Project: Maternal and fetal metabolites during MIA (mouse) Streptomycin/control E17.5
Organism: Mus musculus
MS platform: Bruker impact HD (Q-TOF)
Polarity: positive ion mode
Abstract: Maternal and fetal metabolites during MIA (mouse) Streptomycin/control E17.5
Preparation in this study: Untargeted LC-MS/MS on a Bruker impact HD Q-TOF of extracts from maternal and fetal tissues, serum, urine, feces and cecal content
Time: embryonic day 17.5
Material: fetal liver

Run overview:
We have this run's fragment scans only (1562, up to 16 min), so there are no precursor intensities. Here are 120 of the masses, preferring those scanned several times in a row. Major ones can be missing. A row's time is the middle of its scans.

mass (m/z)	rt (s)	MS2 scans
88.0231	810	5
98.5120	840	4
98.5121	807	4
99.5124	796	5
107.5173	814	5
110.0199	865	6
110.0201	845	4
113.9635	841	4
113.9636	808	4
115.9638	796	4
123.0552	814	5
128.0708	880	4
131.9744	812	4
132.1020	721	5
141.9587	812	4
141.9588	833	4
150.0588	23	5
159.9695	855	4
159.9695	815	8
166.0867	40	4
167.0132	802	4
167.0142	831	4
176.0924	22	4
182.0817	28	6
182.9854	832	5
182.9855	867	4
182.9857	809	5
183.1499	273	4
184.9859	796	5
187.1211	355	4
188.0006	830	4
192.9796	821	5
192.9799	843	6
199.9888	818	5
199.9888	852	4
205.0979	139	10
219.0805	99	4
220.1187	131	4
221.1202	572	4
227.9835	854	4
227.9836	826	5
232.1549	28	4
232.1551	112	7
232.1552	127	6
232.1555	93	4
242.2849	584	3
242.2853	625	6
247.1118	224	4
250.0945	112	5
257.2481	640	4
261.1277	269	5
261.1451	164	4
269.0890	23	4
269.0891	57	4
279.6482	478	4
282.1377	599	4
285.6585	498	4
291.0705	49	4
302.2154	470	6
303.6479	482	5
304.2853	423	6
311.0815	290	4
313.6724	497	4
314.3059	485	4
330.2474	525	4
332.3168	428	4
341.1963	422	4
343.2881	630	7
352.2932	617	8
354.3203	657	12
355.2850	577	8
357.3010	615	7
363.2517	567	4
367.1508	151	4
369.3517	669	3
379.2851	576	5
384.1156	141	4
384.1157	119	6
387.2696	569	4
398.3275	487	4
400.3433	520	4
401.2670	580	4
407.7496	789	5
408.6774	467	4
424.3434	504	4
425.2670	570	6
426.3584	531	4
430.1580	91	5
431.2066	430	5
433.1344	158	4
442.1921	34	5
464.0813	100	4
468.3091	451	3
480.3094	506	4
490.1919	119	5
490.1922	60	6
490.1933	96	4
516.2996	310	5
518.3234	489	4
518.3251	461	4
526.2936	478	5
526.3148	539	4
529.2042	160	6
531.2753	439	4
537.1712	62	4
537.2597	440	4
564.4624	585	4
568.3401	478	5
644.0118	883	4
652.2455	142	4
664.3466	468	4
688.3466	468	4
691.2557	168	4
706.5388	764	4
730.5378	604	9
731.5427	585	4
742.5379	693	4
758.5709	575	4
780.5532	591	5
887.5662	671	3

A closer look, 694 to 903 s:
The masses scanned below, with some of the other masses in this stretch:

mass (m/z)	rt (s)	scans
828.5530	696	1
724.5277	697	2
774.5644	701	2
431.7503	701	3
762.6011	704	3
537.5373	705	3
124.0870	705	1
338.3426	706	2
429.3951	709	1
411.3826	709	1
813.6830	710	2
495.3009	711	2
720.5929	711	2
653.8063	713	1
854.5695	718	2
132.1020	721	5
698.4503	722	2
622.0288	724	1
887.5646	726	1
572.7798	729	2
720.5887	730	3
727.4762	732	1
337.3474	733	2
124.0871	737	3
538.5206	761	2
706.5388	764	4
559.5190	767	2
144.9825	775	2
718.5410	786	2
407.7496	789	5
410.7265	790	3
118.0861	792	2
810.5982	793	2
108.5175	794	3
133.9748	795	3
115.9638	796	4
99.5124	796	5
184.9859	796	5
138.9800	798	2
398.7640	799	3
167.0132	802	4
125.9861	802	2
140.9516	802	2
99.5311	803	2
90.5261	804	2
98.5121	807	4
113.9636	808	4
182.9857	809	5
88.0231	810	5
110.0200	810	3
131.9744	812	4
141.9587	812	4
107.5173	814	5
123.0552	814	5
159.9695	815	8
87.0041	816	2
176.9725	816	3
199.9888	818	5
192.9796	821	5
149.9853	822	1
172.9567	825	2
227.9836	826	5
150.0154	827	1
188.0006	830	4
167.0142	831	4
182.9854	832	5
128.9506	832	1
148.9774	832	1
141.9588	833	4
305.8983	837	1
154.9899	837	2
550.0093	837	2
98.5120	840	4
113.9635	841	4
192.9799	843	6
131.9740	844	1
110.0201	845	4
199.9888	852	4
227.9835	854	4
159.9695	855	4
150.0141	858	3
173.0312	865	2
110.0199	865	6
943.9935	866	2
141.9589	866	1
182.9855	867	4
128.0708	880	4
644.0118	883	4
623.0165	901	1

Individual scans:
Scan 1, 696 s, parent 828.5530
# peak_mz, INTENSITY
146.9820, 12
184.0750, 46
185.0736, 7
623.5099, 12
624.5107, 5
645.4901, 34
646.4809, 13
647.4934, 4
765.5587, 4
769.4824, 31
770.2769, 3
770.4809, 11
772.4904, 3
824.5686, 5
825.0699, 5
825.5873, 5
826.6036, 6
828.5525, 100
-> Best ion formula, uncertain: C46H80NNaO8P+. (p = 0.89).
Peak formulas, by exact mass:
  146.9820 = C2H5NaO4P+
  645.4901 = C43H65O4+
  769.4824 = C43H71NaO8P+ loss of C3H9N
  772.4904 = C42H72NNaO8P+ loss of C4H8
  828.5525 = C46H80NNaO8P+ precursor

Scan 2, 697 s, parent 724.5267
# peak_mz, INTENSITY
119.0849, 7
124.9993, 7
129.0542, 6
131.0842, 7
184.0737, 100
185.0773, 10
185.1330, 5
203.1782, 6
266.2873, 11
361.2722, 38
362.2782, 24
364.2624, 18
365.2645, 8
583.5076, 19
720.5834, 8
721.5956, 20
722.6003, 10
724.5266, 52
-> The ion is C41H75NO7P+. (p = 0.97). Class: Glycerophospholipids. A better scan would help confirm this.
Peak formulas, by exact mass:
  119.0849 = C9H11+
  124.9993 = C2H6O4P+
  129.0542 = C6H9O3+
  184.0737 = C5H15NO4P+
  185.1330 = C14H17+
  364.2624 = C18H39NO4P+
  583.5076 = C39H67O3+
  724.5266 = C41H75NO7P+ precursor

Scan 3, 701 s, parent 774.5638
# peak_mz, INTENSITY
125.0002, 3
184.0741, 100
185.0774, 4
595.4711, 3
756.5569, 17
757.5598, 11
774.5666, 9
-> C42H81NO9P+; most likely C42H80NO9P as [M+H]+. No structure assigned. (p = 0.97). Class: Glycerophospholipids.
Peak formulas, by exact mass:
  184.0741 = C5H15NO4P+
  756.5569 = C42H79NO8P+ loss of H2O
  757.5598 = C42H80NO8P+•
  774.5666 = C42H81NO9P+ precursor

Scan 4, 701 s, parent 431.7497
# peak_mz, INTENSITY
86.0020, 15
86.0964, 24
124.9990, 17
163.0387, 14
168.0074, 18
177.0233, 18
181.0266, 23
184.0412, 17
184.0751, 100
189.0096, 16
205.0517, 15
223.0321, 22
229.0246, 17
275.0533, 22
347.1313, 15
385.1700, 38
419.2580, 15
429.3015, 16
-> Low-mass fragments fit 86.0964 C5H12N+. No confident formula. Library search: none.

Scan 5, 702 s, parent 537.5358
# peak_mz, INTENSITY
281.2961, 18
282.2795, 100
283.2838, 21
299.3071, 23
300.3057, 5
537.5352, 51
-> Tentatively N-[2-(hexadecanoylamino)ethyl]hexadecanamide, CCCCCCCCCCCCCCCC(=O)NCCNC(=O)CCCCCCCCCCCCCCC or a related isomer (C34H68N2O2, [M+H]+). A better scan would help confirm this. (p = 0.70).
Peak formulas, by exact mass:
  281.2961 = C18H37N2+
  282.2795 = C18H36NO+
  299.3071 = C18H39N2O+
  537.5352 = C34H69N2O2+ precursor

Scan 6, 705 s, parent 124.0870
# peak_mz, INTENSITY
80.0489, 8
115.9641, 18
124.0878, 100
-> C6H10N3+; most likely C6H9N3 as [M+H]+. No structure assigned.

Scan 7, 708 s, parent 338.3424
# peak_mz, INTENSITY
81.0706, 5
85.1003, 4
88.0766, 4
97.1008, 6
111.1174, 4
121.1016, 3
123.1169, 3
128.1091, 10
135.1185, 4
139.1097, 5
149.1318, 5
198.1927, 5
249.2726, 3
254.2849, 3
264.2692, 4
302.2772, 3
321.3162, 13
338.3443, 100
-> The ion is C22H44NO+.

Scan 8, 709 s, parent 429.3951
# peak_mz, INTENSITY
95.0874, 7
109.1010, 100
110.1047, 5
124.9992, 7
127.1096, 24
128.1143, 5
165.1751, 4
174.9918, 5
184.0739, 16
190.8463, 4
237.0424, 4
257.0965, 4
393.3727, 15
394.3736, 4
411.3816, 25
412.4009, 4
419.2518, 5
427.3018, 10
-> Best ion formula, uncertain: C26H53O4+. (p = 0.86).
Peak formulas, by exact mass:
  109.1010 = C8H13+
  393.3727 = C26H49O2+ loss of 2 H2O

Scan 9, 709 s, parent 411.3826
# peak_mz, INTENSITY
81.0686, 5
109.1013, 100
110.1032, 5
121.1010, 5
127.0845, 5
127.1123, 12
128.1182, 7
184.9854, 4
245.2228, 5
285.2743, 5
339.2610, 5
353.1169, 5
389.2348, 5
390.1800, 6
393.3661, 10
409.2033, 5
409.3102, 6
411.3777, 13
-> Best ion formula, uncertain: C26H51O3+. (p = 0.53).
Structure candidates for C26H50O3 [M+H]+, most likely first:
  4-(oxolan-2-yl)butan-2-yl octadecanoate, CCCCCCCCCCCCCCCCCC(=O)OC(C)CCC1CCCO1 0.07
  octyl (Z,12R)-12-hydroxyoctadec-9-enoate, CCCCCCCCOC(=O)CCCCCCCC=CCC(O)CCCCCC 0.03
  other 0.90
Peak formulas, by exact mass:
  109.1013 = C8H13+
  121.1010 = C9H13+
  127.1123 = C8H15O+

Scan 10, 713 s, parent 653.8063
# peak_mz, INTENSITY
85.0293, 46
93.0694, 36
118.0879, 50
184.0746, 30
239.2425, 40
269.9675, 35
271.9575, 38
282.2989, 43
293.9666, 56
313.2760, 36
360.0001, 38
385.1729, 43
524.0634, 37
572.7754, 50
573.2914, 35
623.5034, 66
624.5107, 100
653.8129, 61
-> Low-mass fragments fit 93.0694 C7H9+, 85.0293 C4H5O2+. No confident formula. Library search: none.

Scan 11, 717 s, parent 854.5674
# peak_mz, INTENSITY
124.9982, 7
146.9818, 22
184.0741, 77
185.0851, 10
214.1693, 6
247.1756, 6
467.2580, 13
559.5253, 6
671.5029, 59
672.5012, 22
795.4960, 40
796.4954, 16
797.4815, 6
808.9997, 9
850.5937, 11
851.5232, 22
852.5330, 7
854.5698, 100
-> Best ion formula, uncertain: C48H82NNaO8P+. (p = 0.74). Class: Glycerophospholipids.
Peak formulas, by exact mass:
  146.9818 = C2H5NaO4P+
  795.4960 = C45H73NaO8P+ loss of C3H9N
  854.5698 = C48H82NNaO8P+ precursor

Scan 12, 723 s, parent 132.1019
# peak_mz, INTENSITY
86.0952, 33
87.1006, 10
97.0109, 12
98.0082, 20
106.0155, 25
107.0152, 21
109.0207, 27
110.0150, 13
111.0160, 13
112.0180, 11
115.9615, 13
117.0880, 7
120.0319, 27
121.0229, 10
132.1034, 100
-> Best ion formula, uncertain: C6H14NO2+. Much of the strong signal is not assigned to this ion.

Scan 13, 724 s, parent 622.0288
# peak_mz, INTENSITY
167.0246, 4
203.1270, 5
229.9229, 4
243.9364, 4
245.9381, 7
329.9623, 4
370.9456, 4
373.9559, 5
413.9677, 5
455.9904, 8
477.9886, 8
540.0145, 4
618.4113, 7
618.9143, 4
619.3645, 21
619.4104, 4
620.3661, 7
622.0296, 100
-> No confident formula. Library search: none.

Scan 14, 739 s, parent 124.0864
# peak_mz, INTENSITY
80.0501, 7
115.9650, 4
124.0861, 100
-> C6H10N3+; most likely C6H9N3 as [M+H]+. No structure assigned. (p = 0.87).
Structure candidates for C6H9N3 [M+H]+, most likely first:
  benzene-1,3,5-triamine, Nc1cc(N)cc(N)c1 0.14
  benzene-1,2,4-triamine, Nc1ccc(N)c(N)c1 0.06
  benzene-1,2,3-triamine, Nc1cccc(N)c1N 0.04
  other 0.76
Peak formulas, by exact mass:
  80.0501 = C5H6N+ loss of CH4N2
  124.0861 = C6H10N3+ precursor

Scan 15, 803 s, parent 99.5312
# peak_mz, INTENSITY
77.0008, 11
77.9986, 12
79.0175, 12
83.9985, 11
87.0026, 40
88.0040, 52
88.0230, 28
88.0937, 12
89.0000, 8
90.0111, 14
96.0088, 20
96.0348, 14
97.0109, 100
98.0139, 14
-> No confident formula. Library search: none.

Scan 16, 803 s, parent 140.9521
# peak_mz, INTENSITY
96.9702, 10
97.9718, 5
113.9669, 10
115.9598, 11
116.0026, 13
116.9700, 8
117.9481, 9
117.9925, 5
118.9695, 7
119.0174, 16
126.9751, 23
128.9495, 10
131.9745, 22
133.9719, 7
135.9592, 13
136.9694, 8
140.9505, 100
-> Reads as inorganic or metal-containing ion. (p = 0.65)

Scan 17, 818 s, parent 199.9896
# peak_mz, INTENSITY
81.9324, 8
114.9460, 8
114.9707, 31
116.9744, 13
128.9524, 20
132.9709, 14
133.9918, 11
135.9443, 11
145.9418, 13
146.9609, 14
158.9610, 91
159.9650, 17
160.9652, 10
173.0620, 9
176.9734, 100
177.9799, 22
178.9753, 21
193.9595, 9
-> Reads as inorganic or metal-containing ion. (p = 0.65)

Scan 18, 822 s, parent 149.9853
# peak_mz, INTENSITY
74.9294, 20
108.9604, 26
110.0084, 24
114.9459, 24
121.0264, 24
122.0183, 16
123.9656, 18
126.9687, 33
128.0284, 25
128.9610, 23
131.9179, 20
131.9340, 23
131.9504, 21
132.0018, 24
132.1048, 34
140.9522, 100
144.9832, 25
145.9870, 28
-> Reads as inorganic or metal-containing ion. (p = 0.65)

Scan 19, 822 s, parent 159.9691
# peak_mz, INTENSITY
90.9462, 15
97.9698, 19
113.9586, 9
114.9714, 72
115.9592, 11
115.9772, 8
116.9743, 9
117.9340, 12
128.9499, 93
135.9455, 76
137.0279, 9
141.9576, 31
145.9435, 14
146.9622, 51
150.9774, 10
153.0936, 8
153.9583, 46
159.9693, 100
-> Reads as inorganic or metal-containing ion. (p = 0.80)

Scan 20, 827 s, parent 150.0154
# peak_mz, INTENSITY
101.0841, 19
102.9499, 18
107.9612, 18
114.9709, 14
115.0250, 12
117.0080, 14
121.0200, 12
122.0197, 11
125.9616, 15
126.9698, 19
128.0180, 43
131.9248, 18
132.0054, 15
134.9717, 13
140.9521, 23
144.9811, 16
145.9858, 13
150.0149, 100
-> Reads as inorganic or metal-containing ion. (p = 0.65)

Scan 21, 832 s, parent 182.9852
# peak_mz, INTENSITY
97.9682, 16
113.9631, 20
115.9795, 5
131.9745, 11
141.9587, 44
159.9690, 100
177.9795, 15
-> Reads as inorganic or metal-containing ion. (p = 0.80)

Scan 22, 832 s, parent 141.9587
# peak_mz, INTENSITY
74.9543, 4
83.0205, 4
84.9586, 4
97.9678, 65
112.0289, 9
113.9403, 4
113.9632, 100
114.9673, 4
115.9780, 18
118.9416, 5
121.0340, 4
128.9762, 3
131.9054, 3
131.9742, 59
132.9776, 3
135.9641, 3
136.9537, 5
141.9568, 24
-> Reads as inorganic or metal-containing ion. (p = 0.80)

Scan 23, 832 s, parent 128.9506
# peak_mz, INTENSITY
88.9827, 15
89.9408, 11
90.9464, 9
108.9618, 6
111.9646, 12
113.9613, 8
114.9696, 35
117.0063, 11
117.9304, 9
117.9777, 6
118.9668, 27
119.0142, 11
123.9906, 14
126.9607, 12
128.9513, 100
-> Best ion formula, uncertain: C2H3Cl2O2+. Much of the strong signal is not assigned to this ion.

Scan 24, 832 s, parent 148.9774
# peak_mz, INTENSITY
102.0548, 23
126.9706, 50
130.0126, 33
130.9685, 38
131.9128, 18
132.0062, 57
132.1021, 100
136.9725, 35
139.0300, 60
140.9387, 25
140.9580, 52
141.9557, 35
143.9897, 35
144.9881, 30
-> No confident formula. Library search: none.

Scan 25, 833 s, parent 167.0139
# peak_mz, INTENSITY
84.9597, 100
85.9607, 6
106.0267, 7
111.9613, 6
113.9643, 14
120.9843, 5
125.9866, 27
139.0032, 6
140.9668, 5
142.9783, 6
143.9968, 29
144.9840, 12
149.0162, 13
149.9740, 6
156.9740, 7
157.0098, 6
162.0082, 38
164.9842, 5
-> Likely manganese adduct ion: MnC6H10NO+. (p = 0.63)

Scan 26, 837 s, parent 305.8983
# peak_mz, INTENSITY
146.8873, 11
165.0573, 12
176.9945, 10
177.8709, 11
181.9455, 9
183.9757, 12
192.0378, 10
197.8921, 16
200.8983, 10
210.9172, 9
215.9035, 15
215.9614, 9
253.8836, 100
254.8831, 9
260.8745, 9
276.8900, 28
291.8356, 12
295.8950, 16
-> Reads as inorganic or metal-containing ion. (p = 0.65)

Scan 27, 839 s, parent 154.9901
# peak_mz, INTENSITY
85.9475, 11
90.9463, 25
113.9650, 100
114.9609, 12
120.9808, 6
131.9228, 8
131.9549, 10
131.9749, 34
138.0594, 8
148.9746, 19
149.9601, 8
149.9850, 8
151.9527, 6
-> Reads as inorganic or metal-containing ion. (p = 0.80)

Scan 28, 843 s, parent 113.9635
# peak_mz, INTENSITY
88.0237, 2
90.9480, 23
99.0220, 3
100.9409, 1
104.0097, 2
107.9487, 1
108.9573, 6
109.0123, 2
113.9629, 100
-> Likely iron adduct ion: FeC2H4NO+. (p = 0.94)

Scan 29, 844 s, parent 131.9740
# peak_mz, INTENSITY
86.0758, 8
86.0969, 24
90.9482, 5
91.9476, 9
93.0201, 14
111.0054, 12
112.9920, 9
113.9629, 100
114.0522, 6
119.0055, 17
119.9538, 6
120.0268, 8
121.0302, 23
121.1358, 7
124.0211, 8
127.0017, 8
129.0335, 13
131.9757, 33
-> Likely iron adduct ion: FeC2H6NO2+. A better scan would help confirm this. (p = 0.93)

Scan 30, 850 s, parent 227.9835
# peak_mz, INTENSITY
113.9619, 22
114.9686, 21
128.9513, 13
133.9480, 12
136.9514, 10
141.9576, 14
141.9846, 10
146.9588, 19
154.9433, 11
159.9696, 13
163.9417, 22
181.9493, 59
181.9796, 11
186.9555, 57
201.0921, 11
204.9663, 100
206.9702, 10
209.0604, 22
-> Reads as inorganic or metal-containing ion. (p = 0.65)

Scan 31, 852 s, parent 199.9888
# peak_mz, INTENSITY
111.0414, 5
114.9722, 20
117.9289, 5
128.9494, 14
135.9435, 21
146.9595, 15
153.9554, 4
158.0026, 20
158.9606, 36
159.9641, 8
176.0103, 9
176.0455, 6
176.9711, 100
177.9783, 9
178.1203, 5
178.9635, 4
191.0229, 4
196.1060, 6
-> Reads as inorganic or metal-containing ion. (p = 0.80)

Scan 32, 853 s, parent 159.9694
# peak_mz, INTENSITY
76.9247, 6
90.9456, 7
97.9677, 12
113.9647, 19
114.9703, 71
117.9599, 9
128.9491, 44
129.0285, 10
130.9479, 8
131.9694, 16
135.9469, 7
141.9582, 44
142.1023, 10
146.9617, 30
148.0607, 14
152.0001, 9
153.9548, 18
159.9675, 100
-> Reads as inorganic or metal-containing ion. (p = 0.80)

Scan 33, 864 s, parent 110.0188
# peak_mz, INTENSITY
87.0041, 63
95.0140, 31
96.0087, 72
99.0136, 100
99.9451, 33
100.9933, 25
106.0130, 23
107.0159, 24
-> Reads as inorganic or metal-containing ion. A better scan would help confirm this. (p = 0.80)

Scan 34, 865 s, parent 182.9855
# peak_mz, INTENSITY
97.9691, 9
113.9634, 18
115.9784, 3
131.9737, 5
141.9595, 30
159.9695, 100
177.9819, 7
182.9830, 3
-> Reads as inorganic or metal-containing ion. (p = 0.80)

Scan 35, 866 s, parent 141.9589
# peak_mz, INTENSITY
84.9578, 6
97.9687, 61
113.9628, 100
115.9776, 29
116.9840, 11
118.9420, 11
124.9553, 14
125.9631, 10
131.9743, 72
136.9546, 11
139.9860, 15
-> Reads as inorganic or metal-containing ion. (p = 0.80)

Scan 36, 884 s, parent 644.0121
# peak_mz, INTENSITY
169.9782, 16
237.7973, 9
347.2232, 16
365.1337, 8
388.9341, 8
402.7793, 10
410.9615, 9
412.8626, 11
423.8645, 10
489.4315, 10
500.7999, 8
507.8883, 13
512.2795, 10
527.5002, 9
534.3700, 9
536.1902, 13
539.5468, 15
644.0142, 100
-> Reads as inorganic or metal-containing ion. (p = 0.65)

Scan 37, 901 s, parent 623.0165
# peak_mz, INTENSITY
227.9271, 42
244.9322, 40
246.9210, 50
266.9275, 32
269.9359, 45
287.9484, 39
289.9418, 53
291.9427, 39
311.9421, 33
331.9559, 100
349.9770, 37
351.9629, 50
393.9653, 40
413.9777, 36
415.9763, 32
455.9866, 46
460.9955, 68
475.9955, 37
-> Reads as inorganic or metal-containing ion. (p = 0.65)

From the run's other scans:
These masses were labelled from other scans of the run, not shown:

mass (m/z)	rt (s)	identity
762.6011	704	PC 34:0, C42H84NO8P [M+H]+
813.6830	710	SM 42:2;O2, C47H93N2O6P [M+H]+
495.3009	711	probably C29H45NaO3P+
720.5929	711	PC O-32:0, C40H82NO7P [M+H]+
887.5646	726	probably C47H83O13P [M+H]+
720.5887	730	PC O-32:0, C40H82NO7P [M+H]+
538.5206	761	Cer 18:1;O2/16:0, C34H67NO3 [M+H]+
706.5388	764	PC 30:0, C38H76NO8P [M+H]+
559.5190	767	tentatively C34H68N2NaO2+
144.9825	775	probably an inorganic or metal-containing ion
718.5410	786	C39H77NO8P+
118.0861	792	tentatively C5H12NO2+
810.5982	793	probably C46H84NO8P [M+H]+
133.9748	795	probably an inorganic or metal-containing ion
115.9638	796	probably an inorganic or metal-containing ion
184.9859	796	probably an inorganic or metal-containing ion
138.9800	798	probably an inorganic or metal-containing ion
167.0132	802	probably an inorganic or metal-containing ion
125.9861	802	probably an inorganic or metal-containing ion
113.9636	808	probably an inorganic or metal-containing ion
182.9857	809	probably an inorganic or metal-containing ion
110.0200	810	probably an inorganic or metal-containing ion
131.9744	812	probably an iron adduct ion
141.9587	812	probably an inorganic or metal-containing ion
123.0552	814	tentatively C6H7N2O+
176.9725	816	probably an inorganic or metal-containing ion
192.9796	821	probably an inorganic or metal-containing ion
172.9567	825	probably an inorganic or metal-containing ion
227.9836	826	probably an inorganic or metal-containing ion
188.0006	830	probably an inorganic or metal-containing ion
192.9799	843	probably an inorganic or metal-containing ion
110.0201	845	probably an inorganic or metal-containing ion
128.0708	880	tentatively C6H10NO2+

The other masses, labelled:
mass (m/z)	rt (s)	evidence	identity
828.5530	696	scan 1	tentatively C46H80NNaO8P+
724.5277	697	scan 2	probably C41H75NO7P+
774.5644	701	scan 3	probably C42H80NO9P [M+H]+
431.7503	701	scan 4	unknown
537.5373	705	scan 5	tentatively N-[2-(hexadecanoylamino)ethyl]hexadecanamide or an isomer, C34H68N2O2 [M+H]+, usually a lab contaminant
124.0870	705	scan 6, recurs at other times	probably C6H9N3 [M+H]+ (perhaps background, or a peak's tail)
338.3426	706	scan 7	probably C22H44NO+
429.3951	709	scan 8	tentatively C26H53O4+
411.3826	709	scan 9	tentatively C26H51O3+
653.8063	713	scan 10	unknown
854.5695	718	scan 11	tentatively C48H82NNaO8P+
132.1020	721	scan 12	tentatively C6H14NO2+ (the spectrum may be mixed)
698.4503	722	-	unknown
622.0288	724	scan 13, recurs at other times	unknown (perhaps background, or a peak's tail)
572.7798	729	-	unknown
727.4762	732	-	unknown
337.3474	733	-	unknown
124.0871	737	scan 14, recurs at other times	probably C6H9N3 [M+H]+ (perhaps background, or a peak's tail)
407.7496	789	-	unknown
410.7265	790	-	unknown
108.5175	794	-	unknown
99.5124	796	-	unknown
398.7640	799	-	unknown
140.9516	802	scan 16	probably an inorganic or metal-containing ion
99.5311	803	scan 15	unknown
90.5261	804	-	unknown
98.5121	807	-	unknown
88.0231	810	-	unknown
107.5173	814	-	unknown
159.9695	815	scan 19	probably an inorganic or metal-containing ion
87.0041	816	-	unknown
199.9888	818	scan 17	probably an inorganic or metal-containing ion
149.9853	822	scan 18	probably an inorganic or metal-containing ion
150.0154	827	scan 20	probably an inorganic or metal-containing ion
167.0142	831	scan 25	probably a manganese adduct ion
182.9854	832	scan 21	probably an inorganic or metal-containing ion
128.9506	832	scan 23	tentatively C2H3Cl2O2+ (the spectrum may be mixed)
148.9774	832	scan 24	unknown
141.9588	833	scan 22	probably an inorganic or metal-containing ion
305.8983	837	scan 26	probably an inorganic or metal-containing ion
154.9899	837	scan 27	probably an inorganic or metal-containing ion
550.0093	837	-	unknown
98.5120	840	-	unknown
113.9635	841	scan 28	probably an iron adduct ion
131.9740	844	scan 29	probably an iron adduct ion
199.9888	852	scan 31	probably an inorganic or metal-containing ion
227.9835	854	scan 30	probably an inorganic or metal-containing ion
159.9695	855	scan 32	probably an inorganic or metal-containing ion
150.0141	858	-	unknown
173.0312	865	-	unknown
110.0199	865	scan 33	probably an inorganic or metal-containing ion
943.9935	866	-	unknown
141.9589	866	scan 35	probably an inorganic or metal-containing ion
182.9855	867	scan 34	probably an inorganic or metal-containing ion
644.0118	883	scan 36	probably an inorganic or metal-containing ion
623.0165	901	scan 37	probably an inorganic or metal-containing ion